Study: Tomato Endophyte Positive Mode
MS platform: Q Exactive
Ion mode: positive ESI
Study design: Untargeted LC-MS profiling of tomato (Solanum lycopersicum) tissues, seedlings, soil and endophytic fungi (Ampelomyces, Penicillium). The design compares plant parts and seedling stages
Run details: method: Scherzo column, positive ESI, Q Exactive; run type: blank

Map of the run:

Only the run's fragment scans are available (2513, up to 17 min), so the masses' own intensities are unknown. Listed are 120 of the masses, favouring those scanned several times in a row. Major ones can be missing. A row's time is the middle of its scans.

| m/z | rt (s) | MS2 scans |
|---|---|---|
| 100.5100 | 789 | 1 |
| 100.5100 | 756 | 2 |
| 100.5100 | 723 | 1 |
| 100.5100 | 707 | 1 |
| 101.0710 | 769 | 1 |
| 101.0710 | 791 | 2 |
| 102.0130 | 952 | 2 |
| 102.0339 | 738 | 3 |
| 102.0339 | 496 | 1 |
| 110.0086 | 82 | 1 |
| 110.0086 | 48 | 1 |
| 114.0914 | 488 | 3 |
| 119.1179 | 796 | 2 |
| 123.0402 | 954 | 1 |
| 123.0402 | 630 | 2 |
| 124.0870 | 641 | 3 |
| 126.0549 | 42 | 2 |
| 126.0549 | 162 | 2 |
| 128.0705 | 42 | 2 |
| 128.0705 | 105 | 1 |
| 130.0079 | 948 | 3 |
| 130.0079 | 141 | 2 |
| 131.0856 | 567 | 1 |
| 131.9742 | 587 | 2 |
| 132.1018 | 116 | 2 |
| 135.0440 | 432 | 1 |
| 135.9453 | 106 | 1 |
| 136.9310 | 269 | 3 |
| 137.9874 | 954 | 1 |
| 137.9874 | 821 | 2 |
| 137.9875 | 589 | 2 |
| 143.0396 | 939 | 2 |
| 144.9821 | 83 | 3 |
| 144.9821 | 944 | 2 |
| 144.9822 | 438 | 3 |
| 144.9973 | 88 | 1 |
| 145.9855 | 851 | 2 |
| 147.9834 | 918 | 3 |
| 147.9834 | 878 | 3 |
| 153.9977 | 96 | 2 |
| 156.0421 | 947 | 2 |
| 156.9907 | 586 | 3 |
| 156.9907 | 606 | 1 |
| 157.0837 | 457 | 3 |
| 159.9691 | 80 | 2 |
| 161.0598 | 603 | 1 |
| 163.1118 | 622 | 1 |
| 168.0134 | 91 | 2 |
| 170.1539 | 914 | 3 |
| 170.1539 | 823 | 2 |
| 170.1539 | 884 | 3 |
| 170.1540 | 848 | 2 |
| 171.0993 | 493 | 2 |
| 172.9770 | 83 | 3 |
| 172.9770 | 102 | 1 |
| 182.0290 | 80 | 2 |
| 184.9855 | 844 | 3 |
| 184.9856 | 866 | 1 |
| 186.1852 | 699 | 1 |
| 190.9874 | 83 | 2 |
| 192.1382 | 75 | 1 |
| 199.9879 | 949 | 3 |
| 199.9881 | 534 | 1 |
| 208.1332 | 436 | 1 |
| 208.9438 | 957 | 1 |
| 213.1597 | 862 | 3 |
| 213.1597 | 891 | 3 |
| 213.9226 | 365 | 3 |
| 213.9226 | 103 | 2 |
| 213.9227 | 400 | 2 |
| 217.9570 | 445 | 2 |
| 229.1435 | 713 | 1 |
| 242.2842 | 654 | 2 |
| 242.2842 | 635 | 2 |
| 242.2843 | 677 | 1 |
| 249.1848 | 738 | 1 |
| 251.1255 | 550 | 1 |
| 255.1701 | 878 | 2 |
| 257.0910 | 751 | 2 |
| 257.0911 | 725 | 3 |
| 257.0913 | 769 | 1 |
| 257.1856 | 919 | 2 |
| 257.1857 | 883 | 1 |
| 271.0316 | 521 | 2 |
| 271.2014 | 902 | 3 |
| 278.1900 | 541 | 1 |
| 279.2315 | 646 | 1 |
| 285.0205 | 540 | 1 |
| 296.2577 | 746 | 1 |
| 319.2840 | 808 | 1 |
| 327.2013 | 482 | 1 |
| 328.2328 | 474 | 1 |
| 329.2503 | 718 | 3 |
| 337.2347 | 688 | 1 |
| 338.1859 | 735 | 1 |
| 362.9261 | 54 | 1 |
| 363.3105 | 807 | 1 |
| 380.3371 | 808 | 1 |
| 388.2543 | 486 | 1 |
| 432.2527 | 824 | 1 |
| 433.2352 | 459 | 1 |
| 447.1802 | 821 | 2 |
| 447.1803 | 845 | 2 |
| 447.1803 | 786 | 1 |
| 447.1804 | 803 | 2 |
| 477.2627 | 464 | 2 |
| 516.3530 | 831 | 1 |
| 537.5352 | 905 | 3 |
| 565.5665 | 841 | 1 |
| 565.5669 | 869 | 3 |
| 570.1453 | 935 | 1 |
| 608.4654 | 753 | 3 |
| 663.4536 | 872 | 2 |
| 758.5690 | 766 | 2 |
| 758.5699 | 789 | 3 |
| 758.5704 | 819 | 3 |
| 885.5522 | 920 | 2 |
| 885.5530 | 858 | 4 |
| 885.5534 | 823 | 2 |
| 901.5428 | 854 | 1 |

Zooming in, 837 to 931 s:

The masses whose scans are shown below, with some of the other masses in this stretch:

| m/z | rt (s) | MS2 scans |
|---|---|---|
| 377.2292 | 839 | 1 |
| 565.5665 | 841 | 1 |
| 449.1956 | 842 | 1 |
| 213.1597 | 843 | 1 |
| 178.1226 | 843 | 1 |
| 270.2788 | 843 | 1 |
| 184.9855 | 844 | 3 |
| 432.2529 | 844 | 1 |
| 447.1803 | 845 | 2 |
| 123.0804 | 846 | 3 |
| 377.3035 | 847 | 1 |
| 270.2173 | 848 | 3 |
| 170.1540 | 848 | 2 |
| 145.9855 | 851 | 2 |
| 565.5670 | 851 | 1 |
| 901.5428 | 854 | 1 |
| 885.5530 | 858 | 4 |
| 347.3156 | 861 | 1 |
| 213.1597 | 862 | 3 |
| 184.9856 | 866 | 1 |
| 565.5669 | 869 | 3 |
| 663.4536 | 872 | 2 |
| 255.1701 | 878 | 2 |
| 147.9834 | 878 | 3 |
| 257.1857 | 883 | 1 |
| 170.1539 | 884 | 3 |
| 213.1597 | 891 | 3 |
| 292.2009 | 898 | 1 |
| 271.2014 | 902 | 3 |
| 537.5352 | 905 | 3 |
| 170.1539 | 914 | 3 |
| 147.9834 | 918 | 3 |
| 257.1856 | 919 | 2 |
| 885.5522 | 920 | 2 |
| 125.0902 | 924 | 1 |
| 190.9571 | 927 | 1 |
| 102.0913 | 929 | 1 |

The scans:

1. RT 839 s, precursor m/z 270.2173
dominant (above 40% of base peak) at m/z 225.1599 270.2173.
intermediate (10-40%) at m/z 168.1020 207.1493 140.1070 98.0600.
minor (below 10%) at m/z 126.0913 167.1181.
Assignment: Ion C14H28N3O2+, likely [M+H]+ of C14H27N3O2; structure open.
Peaks:
98.0600 C5H8NO+
126.0913 C7H12NO+
140.1070 C8H14NO+
167.1181 C9H15N2O+
168.1020 C9H14NO2+
207.1493 C12H19N2O+
225.1599 C12H21N2O2+ (loss of C2H7N)
270.2173 C14H28N3O2+ precursor

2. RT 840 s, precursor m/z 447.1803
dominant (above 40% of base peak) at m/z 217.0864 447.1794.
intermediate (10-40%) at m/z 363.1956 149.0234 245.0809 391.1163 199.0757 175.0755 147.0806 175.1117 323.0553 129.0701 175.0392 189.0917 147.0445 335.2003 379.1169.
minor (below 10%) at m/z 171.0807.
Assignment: Ion C27H27O6+, likely [M+H]+ of C27H26O6; structure open.
Structure candidates for C27H26O6 [M+H]+, most likely first:
Aspulvinone B1, CC(C)=CCc1cc(C=C2OC(=O)C(c3cc4c(cc3O)OC(C)(C)C=C4)=C2O)ccc1O: 26%
CC1(C)C=Cc2cc(C3=C(O)C(=Cc4ccc5c(c4)CCC(C)(C)O5)OC3=O)c(O)cc2O1 (in silico): 6%
none of these: 68%
Peaks:
129.0701 C10H9+
147.0445 C9H7O2+
147.0806 C10H11O+
149.0234 C8H5O3+
171.0807 C12H11O+
175.0392 C10H7O3+
175.0755 C11H11O2+
175.1117 C12H15O+
189.0917 C12H13O2+
199.0757 C13H11O2+
217.0864 C13H13O3+
245.0809 C14H13O4+
323.0553 C18H11O6+
363.1956 C24H27O3+ (loss of C3O3)
379.1169 C22H19O6+ (loss of C5H8)
447.1794 C27H27O6+ precursor

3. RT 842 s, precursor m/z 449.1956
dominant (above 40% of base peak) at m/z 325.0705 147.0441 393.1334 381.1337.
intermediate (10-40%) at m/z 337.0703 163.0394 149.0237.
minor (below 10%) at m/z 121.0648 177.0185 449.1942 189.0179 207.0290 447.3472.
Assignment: Ion C27H29O6+, likely [M+H]+ of C27H28O6; structure open.
Structure candidates for C27H28O6 [M+H]+, most likely first:
Aspulvinone O, CC(C)=CCc1cc(C=C2OC(=O)C(c3cc(CC=C(C)C)c(O)cc3O)=C2O)ccc1O: 26%
CC(C)=CCc1cc(C=C2OC(=O)C(c3cc4c(cc3O)OC(C)(C)CC4)=C2O)ccc1O: 3%
CC(C)=CCc1cc(C2=C(O)C(=Cc3cc(CC=C(C)C)c(O)cc3O)OC2=O)ccc1O (in silico): 3%
none of these: 68%
Peaks:
121.0648 C8H9O+
147.0441 C9H7O2+
149.0237 C8H5O3+
163.0394 C9H7O3+
177.0185 C9H5O4+
207.0290 C10H7O5+
325.0705 C18H13O6+
337.0703 C19H13O6+
381.1337 C22H21O6+ (loss of C5H8)
393.1334 C23H21O6+ (loss of C4H8)
449.1942 C27H29O6+ precursor

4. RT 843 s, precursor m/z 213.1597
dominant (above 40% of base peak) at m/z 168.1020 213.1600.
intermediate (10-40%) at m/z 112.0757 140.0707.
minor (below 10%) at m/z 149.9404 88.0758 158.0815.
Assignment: Ion C11H21N2O2+, likely [M+H]+ of C11H20N2O2; structure open.
Peaks:
88.0758 C4H10NO+
112.0757 C6H10NO+
140.0707 C7H10NO2+ (loss of C4H11N)
168.1020 C9H14NO2+ (loss of C2H7N)
213.1600 C11H21N2O2+ precursor

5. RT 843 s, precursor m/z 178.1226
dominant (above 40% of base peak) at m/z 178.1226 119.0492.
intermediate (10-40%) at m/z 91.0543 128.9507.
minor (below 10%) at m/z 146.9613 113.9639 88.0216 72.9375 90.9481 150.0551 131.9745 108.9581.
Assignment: Ion formula C11H16NO+; adduct and structure open.
Peaks:
91.0543 C7H7+ (loss of C4H9NO)
119.0492 C8H7O+ (loss of C3H9N)
178.1226 C11H16NO+ precursor

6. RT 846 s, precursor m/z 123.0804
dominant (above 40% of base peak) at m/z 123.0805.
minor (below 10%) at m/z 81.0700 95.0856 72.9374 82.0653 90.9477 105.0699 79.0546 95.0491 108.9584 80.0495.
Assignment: Ion formula C8H11O+; adduct and structure open.
Structure candidates for C8H10O [M+H]+, most likely first:
3-(cyclopenten-1-yl)prop-2-enal, O=CC=CC1=CCCC1: 11%
1-(3-methylcyclopenta-2,4-dien-1-yl)ethanone, CC(=O)C1C=CC(C)=C1: 8%
4,4-dimethyl-5-methylidenecyclopent-2-en-1-one, C=C1C(=O)C=CC1(C)C: 4%
none of these: 77%
Peaks:
79.0546 C6H7+ (loss of C2H4O)
81.0700 C6H9+ (loss of C2H2O)
95.0491 C6H7O+ (loss of C2H4)
95.0856 C7H11+ (loss of CO)
105.0699 C8H9+ (loss of H2O)
123.0805 C8H11O+ precursor

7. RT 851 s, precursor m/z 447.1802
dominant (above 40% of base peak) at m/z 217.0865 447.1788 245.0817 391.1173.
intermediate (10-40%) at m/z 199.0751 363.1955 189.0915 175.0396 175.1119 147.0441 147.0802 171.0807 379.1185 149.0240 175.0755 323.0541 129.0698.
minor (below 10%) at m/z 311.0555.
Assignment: Ion C27H27O6+, likely [M+H]+ of C27H26O6; structure open.
Structure candidates for C27H26O6 [M+H]+, most likely first:
Aspulvinone B1, CC(C)=CCc1cc(C=C2OC(=O)C(c3cc4c(cc3O)OC(C)(C)C=C4)=C2O)ccc1O: 26%
CC1(C)C=Cc2cc(C3=C(O)C(=Cc4ccc5c(c4)CCC(C)(C)O5)OC3=O)c(O)cc2O1 (in silico): 6%
none of these: 68%
Peaks:
129.0698 C10H9+
147.0441 C9H7O2+
147.0802 C10H11O+
149.0240 C8H5O3+
171.0807 C12H11O+
175.0396 C10H7O3+
175.0755 C11H11O2+
175.1119 C12H15O+
189.0915 C12H13O2+
199.0751 C13H11O2+
217.0865 C13H13O3+
245.0817 C14H13O4+
311.0555 C17H11O6+
323.0541 C18H11O6+
363.1955 C24H27O3+ (loss of C3O3)
379.1185 C22H19O6+ (loss of C5H8)
391.1173 C23H19O6+ (loss of C4H8)
447.1788 C27H27O6+ precursor

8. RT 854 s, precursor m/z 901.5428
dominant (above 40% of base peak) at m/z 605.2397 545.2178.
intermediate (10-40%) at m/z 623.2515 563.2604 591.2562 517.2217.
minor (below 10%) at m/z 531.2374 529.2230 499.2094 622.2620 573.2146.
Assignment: Ion C55H73N4O7+, likely [M+H]+ of C55H72N4O7; structure open.
Peaks:
517.2217 C31H33O7+
545.2178 C33H29N4O4+
573.2146 C34H29N4O5+
605.2397 C35H33N4O6+
623.2515 C35H35N4O7+

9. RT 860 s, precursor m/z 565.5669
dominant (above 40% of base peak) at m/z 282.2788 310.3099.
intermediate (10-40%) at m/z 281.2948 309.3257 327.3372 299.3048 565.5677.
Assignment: Likely N-[2-(hexadecanoylamino)ethyl]octadecanamide, CCCCCCCCCCCCCCCCCC(=O)NCCNC(=O)CCCCCCCCCCCCCCC or a close isomer (C36H72N2O2, [M+H]+). Likely class: Fatty Acyls.
Peaks:
281.2948 C18H37N2+
282.2788 C18H36NO+
299.3048 C18H39N2O+
309.3257 C20H41N2+
310.3099 C20H40NO+
327.3372 C20H43N2O+
565.5677 C36H73N2O2+ precursor

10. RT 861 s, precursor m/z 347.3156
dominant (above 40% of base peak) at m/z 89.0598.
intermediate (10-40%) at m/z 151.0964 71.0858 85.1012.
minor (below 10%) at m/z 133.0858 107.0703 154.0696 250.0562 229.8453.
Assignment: [M+H]+ of C20H42O4; a weak lead is 2-[2-(2-tetradecoxyethoxy)ethoxy]ethanol, CCCCCCCCCCCCCCOCCOCCOCCO or something close to it. Likely class: Organooxygen compounds.
Peaks:
71.0858 C5H11+
85.1012 C6H13+
107.0703 C4H11O3+
151.0964 C6H15O4+

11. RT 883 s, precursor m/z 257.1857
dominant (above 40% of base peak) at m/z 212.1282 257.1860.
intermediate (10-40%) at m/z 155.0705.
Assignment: Best ion formula, uncertain: C13H25N2O3+. A better scan would help confirm this.
Peaks:
155.0705 C8H11O3+
212.1282 C11H18NO3+ (loss of C2H7N)
257.1860 C13H25N2O3+ precursor

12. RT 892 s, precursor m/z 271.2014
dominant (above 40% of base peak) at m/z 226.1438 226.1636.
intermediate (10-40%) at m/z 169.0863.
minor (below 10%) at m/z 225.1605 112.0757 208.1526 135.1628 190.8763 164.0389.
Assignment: Precursor loses C2H7N to 226.1438. Formula: undetermined. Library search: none.

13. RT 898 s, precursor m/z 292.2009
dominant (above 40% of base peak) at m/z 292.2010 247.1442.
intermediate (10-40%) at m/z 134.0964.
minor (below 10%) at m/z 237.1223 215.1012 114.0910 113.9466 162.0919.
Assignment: Precursor loses C2H7N to 247.1442. Ranked ion formulas (unconfirmed): C16H26N3O2+, score 0.13. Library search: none.

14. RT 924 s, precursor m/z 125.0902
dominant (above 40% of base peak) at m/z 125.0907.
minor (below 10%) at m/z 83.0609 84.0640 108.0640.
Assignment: Best ion formula, uncertain: C6H10N3+. The selected precursor is its M+1 isotope peak.

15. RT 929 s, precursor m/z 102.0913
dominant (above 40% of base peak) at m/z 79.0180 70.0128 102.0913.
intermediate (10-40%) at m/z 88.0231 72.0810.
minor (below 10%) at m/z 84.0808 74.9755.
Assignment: Ion formula C5H12NO+; adduct and structure open. This ion alone may not settle the call. Some main peaks are unassigned, so the spectrum may be mixed.

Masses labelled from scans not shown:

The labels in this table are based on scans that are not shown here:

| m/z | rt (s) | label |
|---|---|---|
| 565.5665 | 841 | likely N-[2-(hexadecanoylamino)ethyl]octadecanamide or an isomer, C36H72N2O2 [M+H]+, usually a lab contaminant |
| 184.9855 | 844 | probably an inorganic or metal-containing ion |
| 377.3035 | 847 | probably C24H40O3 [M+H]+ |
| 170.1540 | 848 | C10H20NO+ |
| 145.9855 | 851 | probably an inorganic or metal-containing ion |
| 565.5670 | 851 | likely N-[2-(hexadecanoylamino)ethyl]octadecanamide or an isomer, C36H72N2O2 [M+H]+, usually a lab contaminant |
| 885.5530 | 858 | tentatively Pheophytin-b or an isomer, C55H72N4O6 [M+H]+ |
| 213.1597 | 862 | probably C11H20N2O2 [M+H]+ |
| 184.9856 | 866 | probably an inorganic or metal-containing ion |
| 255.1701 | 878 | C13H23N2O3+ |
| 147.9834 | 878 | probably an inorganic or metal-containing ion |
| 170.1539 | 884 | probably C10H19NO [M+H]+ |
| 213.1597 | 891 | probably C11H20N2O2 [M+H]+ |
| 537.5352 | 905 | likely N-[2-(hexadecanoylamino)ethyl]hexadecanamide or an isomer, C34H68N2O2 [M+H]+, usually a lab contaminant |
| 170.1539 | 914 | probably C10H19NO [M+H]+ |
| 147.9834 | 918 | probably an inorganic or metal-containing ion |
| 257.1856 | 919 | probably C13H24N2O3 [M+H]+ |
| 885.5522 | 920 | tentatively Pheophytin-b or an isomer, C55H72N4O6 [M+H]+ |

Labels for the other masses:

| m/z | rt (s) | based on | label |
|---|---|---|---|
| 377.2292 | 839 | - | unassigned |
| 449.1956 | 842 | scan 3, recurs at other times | probably C27H28O6 [M+H]+ (perhaps background, or a peak's tail) |
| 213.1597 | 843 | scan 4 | probably C11H20N2O2 [M+H]+ |
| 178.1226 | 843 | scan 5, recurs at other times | C11H16NO+ (perhaps background, or a peak's tail) |
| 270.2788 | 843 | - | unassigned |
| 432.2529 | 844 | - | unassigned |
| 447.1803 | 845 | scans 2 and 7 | probably C27H26O6 [M+H]+ |
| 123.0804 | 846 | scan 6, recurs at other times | C8H11O+ (perhaps background, or a peak's tail) |
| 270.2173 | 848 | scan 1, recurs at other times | probably C14H27N3O2 [M+H]+ (perhaps background, or a peak's tail) |
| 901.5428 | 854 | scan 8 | probably C55H72N4O7 [M+H]+ |
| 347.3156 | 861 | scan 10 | tentatively 2-[2-(2-tetradecoxyethoxy)ethoxy]ethanol or an isomer, C20H42O4 [M+H]+, usually a lab contaminant |
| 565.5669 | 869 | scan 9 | likely N-[2-(hexadecanoylamino)ethyl]octadecanamide or an isomer, C36H72N2O2 [M+H]+, usually a lab contaminant |
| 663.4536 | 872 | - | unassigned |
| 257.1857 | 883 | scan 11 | tentatively C13H25N2O3+ |
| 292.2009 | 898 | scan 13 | unassigned |
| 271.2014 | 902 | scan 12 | unassigned |
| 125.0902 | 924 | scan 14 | perhaps an isotope peak of C6H10N3+ |
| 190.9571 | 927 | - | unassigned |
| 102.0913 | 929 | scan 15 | probably C5H12NO+ (the spectrum may be mixed) |